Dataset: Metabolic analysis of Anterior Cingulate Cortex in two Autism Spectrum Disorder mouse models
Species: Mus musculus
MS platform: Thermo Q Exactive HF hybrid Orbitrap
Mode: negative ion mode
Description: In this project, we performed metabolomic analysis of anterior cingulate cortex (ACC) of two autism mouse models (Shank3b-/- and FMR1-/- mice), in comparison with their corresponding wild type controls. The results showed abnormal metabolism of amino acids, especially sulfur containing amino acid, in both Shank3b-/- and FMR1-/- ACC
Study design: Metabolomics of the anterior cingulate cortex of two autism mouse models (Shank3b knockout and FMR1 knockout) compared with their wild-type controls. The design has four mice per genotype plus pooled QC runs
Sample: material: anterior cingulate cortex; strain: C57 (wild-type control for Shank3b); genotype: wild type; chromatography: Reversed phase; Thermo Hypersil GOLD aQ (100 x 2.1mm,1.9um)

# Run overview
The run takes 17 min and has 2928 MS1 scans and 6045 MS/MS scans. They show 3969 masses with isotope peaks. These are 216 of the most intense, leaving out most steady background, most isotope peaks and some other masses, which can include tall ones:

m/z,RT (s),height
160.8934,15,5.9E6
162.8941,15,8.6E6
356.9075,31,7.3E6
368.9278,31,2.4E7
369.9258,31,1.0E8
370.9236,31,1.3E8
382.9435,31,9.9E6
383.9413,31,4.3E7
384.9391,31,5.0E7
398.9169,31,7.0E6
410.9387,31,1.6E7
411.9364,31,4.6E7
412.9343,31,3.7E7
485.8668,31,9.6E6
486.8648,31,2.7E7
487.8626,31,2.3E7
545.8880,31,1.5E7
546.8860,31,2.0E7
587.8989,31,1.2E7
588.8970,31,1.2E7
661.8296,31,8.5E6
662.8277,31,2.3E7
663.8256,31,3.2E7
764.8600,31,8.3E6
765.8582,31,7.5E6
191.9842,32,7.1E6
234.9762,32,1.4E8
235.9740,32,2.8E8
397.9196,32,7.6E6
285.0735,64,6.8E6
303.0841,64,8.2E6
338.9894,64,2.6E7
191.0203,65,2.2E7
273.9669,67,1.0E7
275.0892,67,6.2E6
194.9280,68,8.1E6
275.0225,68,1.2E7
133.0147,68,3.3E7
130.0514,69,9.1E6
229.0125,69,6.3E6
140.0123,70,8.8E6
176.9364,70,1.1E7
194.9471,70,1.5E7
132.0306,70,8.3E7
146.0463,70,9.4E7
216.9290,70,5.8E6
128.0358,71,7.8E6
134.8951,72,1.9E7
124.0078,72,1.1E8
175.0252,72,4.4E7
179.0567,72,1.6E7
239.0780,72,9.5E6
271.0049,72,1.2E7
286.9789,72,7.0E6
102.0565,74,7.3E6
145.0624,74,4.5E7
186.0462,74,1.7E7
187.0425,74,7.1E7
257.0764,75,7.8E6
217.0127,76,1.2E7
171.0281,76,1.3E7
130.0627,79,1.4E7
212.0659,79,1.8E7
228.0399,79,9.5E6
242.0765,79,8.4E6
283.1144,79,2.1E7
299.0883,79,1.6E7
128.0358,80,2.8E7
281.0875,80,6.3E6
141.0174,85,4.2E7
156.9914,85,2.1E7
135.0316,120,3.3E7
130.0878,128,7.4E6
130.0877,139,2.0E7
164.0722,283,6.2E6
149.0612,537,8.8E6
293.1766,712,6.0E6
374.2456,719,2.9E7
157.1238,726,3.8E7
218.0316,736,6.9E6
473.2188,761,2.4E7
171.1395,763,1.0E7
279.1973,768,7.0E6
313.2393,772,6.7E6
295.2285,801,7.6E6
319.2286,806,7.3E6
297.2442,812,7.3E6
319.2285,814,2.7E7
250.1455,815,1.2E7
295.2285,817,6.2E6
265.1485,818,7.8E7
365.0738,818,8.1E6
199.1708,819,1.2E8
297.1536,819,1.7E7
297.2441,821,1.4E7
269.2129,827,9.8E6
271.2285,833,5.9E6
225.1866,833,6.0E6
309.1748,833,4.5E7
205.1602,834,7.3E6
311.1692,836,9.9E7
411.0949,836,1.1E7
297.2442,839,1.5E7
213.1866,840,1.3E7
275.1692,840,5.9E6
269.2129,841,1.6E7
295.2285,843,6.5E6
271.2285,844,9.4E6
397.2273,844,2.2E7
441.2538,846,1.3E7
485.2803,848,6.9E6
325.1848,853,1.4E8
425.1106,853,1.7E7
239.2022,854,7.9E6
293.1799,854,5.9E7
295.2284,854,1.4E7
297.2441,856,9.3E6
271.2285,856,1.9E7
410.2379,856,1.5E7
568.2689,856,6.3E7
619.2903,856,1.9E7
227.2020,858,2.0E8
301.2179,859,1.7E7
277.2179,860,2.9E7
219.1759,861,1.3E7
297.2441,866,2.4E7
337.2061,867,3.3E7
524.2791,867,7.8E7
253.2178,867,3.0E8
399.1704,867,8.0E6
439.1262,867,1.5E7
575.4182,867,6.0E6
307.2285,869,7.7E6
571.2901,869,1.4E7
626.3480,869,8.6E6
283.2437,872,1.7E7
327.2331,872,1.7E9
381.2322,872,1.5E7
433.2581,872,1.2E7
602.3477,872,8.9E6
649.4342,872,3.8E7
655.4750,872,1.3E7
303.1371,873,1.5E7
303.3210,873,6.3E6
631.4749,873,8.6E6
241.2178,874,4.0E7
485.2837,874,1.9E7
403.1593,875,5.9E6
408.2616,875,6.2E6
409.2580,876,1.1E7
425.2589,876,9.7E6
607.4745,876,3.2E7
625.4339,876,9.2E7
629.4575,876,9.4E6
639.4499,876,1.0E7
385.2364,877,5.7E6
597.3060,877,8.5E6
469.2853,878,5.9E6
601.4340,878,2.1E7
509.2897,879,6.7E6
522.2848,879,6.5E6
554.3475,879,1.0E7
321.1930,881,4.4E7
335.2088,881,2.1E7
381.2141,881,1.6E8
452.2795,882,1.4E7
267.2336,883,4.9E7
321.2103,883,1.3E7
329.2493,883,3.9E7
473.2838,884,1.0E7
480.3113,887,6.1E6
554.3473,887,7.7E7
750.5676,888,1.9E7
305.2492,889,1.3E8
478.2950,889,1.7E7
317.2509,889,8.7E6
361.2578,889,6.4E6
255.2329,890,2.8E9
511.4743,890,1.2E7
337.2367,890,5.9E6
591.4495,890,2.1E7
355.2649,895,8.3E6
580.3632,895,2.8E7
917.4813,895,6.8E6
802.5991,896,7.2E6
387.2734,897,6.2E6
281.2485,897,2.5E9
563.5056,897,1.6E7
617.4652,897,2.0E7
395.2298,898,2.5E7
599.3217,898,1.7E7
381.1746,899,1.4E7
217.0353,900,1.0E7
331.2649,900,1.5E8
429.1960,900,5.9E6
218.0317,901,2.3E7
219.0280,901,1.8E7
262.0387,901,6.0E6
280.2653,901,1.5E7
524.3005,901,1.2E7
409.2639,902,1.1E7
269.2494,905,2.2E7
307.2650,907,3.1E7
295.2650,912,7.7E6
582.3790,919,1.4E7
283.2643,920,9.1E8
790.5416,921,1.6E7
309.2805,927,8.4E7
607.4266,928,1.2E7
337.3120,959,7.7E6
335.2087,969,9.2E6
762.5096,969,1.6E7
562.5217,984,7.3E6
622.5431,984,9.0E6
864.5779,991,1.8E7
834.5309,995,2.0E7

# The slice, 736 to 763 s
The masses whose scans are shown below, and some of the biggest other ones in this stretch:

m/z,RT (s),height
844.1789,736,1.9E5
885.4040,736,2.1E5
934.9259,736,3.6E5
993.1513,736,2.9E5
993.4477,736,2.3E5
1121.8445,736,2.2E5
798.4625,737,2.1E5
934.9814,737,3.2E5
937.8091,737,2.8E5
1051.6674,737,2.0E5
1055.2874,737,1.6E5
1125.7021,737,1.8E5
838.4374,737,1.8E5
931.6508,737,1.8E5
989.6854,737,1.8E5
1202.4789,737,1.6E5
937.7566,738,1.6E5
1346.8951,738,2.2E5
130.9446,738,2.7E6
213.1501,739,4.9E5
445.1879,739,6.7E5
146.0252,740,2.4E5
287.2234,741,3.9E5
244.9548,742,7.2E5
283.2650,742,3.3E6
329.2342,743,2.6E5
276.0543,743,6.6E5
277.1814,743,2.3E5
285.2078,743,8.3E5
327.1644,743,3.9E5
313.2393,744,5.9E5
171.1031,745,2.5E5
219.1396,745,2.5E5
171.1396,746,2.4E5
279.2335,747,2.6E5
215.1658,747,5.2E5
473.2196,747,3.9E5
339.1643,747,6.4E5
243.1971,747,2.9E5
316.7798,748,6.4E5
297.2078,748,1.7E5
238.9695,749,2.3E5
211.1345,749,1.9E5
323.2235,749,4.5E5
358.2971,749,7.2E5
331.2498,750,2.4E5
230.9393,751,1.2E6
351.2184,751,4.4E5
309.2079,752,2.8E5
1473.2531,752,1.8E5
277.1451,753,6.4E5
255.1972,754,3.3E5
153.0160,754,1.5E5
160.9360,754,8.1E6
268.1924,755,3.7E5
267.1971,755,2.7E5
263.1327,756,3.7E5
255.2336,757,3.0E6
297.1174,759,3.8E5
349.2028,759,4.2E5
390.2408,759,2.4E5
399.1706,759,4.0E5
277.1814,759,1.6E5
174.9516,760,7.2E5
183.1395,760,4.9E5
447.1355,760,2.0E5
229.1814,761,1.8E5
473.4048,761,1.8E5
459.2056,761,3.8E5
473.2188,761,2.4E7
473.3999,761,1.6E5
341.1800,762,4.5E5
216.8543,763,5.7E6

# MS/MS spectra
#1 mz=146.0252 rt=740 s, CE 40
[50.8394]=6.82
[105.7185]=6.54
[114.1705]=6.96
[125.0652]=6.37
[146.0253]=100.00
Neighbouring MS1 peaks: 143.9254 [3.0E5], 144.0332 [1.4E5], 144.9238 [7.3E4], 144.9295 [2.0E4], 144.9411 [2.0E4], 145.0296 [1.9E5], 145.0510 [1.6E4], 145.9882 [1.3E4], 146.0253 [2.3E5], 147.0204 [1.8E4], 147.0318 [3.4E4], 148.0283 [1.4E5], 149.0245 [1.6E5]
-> Best ion formula, uncertain: C8H4NO2-. A better scan would help confirm this.

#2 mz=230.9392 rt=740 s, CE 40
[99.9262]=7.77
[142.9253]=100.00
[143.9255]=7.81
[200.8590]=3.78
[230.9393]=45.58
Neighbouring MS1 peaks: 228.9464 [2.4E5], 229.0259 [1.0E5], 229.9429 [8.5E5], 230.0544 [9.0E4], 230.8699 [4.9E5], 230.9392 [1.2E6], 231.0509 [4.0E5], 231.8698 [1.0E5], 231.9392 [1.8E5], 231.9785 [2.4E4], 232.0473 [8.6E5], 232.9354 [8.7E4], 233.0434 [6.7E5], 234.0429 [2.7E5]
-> Likely inorganic or metal-containing ion. Confidence 0.80.

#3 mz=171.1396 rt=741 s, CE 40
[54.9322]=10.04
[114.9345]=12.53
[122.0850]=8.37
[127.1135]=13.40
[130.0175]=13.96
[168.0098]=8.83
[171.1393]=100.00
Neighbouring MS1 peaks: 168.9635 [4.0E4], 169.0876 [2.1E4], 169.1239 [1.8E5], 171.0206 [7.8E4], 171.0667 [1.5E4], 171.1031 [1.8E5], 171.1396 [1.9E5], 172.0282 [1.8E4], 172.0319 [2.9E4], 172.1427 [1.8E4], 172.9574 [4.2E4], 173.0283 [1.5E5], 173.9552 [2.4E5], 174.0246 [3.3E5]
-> Best ion formula, uncertain: C10H19O2-. The spectrum may be mixed.

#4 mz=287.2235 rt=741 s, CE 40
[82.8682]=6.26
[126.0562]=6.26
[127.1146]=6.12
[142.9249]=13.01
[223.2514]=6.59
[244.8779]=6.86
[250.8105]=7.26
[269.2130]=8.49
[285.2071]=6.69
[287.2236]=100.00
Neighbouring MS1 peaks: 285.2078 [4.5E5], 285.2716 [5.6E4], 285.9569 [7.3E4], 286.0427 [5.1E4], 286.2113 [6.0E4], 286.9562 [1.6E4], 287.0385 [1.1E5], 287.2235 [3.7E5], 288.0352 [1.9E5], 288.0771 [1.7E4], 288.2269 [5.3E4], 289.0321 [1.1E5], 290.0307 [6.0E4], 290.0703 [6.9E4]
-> Best ion formula, uncertain: C16H31O4-.

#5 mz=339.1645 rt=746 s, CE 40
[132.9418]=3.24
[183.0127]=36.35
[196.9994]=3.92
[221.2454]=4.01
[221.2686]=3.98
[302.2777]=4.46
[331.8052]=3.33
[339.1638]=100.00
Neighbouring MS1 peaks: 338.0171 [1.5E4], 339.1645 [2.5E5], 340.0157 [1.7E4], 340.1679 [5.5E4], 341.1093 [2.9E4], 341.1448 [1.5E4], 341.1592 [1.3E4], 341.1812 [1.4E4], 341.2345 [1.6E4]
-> Formula candidates: C18H27O4S- 0.17. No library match.

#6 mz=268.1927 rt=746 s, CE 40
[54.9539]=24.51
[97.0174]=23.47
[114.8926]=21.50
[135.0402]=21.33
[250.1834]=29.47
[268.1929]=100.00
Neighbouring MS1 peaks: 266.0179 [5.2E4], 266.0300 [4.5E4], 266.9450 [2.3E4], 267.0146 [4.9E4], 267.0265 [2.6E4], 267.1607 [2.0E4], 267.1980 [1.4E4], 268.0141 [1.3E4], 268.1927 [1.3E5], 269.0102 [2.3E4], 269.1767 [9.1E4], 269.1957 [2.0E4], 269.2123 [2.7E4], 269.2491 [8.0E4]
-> Best ion formula, uncertain: C15H26NO3-. A better scan would help confirm this.

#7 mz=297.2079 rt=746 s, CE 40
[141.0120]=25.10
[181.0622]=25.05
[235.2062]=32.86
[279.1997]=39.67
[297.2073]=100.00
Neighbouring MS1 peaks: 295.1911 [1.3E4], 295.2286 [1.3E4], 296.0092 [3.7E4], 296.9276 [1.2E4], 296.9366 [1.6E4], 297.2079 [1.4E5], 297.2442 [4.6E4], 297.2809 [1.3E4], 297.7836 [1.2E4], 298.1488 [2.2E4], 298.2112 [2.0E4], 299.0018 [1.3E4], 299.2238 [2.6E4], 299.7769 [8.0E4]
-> Best ion formula, uncertain: C17H29O4-. A better scan would help confirm this.

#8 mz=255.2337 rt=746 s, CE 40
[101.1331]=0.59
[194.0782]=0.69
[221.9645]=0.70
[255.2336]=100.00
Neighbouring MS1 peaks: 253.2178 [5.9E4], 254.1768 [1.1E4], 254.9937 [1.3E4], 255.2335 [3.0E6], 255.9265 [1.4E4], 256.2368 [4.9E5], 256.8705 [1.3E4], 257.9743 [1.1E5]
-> Composition C16H31O2-; not identified further.

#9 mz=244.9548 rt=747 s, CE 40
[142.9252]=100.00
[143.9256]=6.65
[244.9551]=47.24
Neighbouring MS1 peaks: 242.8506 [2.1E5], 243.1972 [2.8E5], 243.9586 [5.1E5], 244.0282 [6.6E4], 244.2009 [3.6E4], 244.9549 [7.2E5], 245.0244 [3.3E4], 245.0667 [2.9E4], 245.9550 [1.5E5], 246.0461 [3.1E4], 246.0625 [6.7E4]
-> Level 4: C5H6BrF3N2O | [M-H]-.
Assigned peaks: m/z 244.9551 C5H5BrF3N2O- precursor; m/z 142.9252 C3BrN2-

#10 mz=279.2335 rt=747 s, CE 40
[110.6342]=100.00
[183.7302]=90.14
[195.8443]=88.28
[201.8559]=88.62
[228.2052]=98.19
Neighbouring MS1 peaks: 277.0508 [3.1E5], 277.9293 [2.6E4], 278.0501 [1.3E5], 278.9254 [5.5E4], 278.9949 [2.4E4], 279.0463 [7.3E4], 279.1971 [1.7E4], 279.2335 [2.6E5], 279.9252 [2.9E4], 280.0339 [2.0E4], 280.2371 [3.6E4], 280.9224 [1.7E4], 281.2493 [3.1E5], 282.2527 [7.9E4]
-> Best ion formula, uncertain: C18H31O2-. Some main peaks are unassigned, so the spectrum may be mixed.

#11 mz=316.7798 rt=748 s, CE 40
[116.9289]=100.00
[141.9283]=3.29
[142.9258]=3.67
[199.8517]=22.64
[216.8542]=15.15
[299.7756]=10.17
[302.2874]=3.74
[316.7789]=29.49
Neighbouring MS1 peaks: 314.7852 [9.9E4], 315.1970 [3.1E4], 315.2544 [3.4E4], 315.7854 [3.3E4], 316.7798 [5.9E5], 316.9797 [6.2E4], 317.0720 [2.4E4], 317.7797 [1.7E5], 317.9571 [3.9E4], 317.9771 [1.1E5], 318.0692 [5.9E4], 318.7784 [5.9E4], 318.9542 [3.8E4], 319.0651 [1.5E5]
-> Likely inorganic or metal-containing ion. Confidence 0.80.

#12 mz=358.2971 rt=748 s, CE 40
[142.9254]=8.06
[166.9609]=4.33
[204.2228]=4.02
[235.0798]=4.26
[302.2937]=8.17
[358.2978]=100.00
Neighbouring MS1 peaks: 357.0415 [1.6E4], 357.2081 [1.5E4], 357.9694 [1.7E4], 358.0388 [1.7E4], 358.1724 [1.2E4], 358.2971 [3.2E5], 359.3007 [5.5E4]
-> Best ion formula, uncertain: C20H40NO4-. A better scan would help confirm this.

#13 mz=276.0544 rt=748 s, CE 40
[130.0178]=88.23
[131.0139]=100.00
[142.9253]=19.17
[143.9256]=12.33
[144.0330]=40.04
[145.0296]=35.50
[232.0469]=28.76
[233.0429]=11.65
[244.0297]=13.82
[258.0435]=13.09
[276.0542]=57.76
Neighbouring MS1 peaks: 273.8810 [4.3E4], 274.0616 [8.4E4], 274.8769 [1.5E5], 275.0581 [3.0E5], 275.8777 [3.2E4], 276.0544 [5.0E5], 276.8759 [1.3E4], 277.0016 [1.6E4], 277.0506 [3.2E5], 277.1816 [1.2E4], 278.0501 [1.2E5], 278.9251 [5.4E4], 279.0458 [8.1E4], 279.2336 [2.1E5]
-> Precursor loses H2O to 258.0435. Formula candidates: C13H11ClN3O2- 0.15. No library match.

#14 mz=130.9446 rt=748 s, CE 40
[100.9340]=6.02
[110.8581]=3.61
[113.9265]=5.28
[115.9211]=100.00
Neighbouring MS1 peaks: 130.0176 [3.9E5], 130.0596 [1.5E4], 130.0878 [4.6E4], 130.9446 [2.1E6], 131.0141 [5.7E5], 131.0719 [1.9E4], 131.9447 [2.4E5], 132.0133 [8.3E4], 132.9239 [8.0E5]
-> Likely inorganic or metal-containing ion. Confidence 0.80.

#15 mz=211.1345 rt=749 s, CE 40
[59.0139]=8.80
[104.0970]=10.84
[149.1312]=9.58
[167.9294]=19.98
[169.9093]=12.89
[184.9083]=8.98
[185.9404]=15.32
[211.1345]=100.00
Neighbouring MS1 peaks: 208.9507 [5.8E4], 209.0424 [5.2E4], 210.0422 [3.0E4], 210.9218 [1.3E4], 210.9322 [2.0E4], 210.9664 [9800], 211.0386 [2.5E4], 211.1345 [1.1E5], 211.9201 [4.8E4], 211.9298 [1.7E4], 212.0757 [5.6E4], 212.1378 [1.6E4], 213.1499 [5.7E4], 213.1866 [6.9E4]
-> Best ion formula, uncertain: C12H19O3-. A better scan would help confirm this.

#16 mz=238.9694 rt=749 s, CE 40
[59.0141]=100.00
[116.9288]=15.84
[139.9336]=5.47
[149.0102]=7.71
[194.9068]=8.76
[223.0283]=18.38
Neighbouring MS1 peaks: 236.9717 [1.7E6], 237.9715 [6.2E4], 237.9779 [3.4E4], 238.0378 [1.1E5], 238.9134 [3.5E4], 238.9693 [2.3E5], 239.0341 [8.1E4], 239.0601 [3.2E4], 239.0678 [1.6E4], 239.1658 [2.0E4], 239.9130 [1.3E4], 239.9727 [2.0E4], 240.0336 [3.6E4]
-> Formula candidates: C6H7O6S2- 0.18. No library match.

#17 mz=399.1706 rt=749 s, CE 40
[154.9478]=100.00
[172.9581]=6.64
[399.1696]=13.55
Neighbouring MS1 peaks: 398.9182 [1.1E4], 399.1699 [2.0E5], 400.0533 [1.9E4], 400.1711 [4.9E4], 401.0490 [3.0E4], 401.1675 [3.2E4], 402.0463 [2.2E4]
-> Best ion formula, uncertain: C23H22F3N2O-. Another ion of the same compound would help confirm this. Some main peaks are unassigned, so the spectrum may be mixed.

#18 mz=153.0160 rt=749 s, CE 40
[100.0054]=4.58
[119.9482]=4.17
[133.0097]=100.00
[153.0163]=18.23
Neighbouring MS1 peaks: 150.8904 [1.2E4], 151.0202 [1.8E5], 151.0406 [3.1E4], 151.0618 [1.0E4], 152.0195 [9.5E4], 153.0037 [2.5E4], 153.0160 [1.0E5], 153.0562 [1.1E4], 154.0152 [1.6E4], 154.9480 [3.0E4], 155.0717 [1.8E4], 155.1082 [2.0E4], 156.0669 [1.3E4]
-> Best ion formula, uncertain: C8H3F2O-. Confidence 0.50.

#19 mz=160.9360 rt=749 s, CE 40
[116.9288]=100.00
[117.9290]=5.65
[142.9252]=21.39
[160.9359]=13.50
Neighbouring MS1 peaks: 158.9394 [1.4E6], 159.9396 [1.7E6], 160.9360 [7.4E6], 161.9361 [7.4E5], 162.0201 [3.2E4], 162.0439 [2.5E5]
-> Likely inorganic or metal-containing ion. Confidence 0.80.

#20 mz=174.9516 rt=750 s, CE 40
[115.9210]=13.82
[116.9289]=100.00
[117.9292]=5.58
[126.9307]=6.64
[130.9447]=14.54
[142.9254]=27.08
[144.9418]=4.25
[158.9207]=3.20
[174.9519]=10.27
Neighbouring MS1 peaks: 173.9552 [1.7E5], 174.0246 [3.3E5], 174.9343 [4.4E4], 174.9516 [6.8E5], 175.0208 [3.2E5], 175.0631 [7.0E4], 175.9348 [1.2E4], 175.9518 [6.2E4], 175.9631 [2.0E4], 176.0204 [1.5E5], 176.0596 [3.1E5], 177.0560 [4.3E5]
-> Likely inorganic or metal-containing ion. Confidence 0.80.

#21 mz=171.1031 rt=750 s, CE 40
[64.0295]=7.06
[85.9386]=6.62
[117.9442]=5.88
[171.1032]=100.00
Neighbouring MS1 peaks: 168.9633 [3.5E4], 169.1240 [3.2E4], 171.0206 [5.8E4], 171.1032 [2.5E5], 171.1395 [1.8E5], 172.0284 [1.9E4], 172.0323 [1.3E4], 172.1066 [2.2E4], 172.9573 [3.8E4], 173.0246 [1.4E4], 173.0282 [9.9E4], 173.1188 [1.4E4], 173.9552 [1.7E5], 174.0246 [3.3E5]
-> Best ion formula, uncertain: C9H15O3-.

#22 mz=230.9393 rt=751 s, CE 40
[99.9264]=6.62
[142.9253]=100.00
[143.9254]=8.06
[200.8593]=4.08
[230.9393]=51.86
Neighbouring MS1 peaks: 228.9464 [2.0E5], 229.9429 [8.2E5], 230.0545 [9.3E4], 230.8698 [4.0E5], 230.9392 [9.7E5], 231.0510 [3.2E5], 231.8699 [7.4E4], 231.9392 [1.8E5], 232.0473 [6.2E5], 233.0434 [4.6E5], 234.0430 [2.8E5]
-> Likely inorganic or metal-containing ion. Confidence 0.80.

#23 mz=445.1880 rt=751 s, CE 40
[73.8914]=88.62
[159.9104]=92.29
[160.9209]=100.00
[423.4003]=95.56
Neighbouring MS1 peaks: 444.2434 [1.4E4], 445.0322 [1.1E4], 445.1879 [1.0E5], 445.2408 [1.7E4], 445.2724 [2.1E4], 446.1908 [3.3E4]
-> Best ion formula, uncertain: C24H29O8-. Some main peaks are unassigned, so the spectrum may be mixed.

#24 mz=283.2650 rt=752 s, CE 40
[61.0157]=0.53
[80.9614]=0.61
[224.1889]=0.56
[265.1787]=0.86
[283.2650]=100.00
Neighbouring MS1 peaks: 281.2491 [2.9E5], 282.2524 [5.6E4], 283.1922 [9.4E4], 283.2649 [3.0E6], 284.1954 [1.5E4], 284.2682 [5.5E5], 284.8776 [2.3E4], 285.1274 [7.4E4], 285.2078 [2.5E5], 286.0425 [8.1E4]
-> Composition C18H35O2-; not identified further.

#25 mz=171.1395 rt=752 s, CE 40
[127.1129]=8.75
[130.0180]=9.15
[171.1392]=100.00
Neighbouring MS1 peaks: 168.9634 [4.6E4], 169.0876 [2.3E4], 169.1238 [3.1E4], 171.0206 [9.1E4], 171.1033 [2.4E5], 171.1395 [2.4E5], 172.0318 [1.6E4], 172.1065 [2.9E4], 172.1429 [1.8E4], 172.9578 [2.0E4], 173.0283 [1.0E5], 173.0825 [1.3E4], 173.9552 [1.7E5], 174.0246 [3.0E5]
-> Best ion formula, uncertain: C10H19O2-. A better scan would help confirm this. The spectrum may be mixed.

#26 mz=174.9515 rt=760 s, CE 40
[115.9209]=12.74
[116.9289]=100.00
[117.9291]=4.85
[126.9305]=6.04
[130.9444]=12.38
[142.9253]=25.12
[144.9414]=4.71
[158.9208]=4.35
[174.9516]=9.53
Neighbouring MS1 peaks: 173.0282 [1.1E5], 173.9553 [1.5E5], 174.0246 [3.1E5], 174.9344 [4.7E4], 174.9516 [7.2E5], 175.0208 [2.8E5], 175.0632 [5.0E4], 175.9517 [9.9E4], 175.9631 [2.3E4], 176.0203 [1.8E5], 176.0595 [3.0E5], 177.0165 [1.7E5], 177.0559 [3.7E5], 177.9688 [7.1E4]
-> Likely inorganic or metal-containing ion. Confidence 0.80.

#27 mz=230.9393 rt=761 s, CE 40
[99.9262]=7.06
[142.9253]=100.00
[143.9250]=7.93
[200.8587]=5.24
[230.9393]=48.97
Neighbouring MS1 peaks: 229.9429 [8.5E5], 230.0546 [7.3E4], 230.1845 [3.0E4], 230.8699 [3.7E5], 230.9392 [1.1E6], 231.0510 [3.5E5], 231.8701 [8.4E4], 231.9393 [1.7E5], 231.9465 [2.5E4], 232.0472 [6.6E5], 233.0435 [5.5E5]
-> Likely inorganic or metal-containing ion. Confidence 0.80.

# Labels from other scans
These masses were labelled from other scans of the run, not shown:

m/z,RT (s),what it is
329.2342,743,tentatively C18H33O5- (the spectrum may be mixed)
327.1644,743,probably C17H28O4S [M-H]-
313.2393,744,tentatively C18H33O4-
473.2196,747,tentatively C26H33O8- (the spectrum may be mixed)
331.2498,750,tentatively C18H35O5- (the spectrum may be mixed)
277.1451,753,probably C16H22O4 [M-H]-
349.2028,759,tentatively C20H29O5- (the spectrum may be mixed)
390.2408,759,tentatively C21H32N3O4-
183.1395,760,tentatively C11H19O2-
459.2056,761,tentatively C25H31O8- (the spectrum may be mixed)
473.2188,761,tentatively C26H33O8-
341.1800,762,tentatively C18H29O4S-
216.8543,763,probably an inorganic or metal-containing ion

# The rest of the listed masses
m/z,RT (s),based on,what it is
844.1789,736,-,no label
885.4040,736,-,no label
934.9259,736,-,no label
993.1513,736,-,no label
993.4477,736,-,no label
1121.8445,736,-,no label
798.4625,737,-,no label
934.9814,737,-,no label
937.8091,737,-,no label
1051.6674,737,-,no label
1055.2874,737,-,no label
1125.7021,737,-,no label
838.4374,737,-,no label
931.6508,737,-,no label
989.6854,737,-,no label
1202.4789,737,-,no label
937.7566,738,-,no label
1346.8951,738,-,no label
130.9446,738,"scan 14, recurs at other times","probably an inorganic or metal-containing ion (perhaps background, or a peak's tail)"
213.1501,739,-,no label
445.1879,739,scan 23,tentatively C24H29O8- (the spectrum may be mixed)
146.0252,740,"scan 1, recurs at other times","tentatively C8H4NO2- (perhaps background, or a peak's tail)"
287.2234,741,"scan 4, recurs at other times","tentatively C16H31O4- (perhaps background, or a peak's tail)"
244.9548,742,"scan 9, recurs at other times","probably C5H6BrF3N2O [M-H]- (perhaps background, or a peak's tail)"
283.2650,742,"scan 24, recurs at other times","probably C18H35O2- (perhaps background, or a peak's tail)"
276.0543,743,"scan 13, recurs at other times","no label (perhaps background, or a peak's tail)"
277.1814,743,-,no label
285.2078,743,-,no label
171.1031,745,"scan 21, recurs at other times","tentatively C9H15O3- (perhaps background, or a peak's tail)"
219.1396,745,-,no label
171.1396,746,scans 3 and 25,tentatively C10H19O2- (the spectrum may be mixed)
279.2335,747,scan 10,tentatively C18H31O2- (the spectrum may be mixed)
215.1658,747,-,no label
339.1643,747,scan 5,no label
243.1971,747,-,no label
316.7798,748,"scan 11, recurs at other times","probably an inorganic or metal-containing ion (perhaps background, or a peak's tail)"
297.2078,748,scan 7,tentatively C17H29O4-
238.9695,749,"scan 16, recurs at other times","no label (perhaps background, or a peak's tail)"
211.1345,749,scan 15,tentatively C12H19O3-
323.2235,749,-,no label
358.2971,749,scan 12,tentatively C20H40NO4-
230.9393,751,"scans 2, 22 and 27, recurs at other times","probably an inorganic or metal-containing ion (perhaps background, or a peak's tail)"
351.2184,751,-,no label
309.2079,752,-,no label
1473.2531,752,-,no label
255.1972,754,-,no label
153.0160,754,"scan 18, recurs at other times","tentatively C8H3F2O- (perhaps background, or a peak's tail)"
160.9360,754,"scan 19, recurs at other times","probably an inorganic or metal-containing ion (perhaps background, or a peak's tail)"
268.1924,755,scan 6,tentatively C15H26NO3-
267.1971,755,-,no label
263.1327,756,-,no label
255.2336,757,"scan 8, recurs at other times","probably C16H31O2- (perhaps background, or a peak's tail)"
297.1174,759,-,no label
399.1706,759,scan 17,tentatively C23H22F3N2O- (the spectrum may be mixed)
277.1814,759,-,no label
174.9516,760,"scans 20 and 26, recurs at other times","probably an inorganic or metal-containing ion (perhaps background, or a peak's tail)"
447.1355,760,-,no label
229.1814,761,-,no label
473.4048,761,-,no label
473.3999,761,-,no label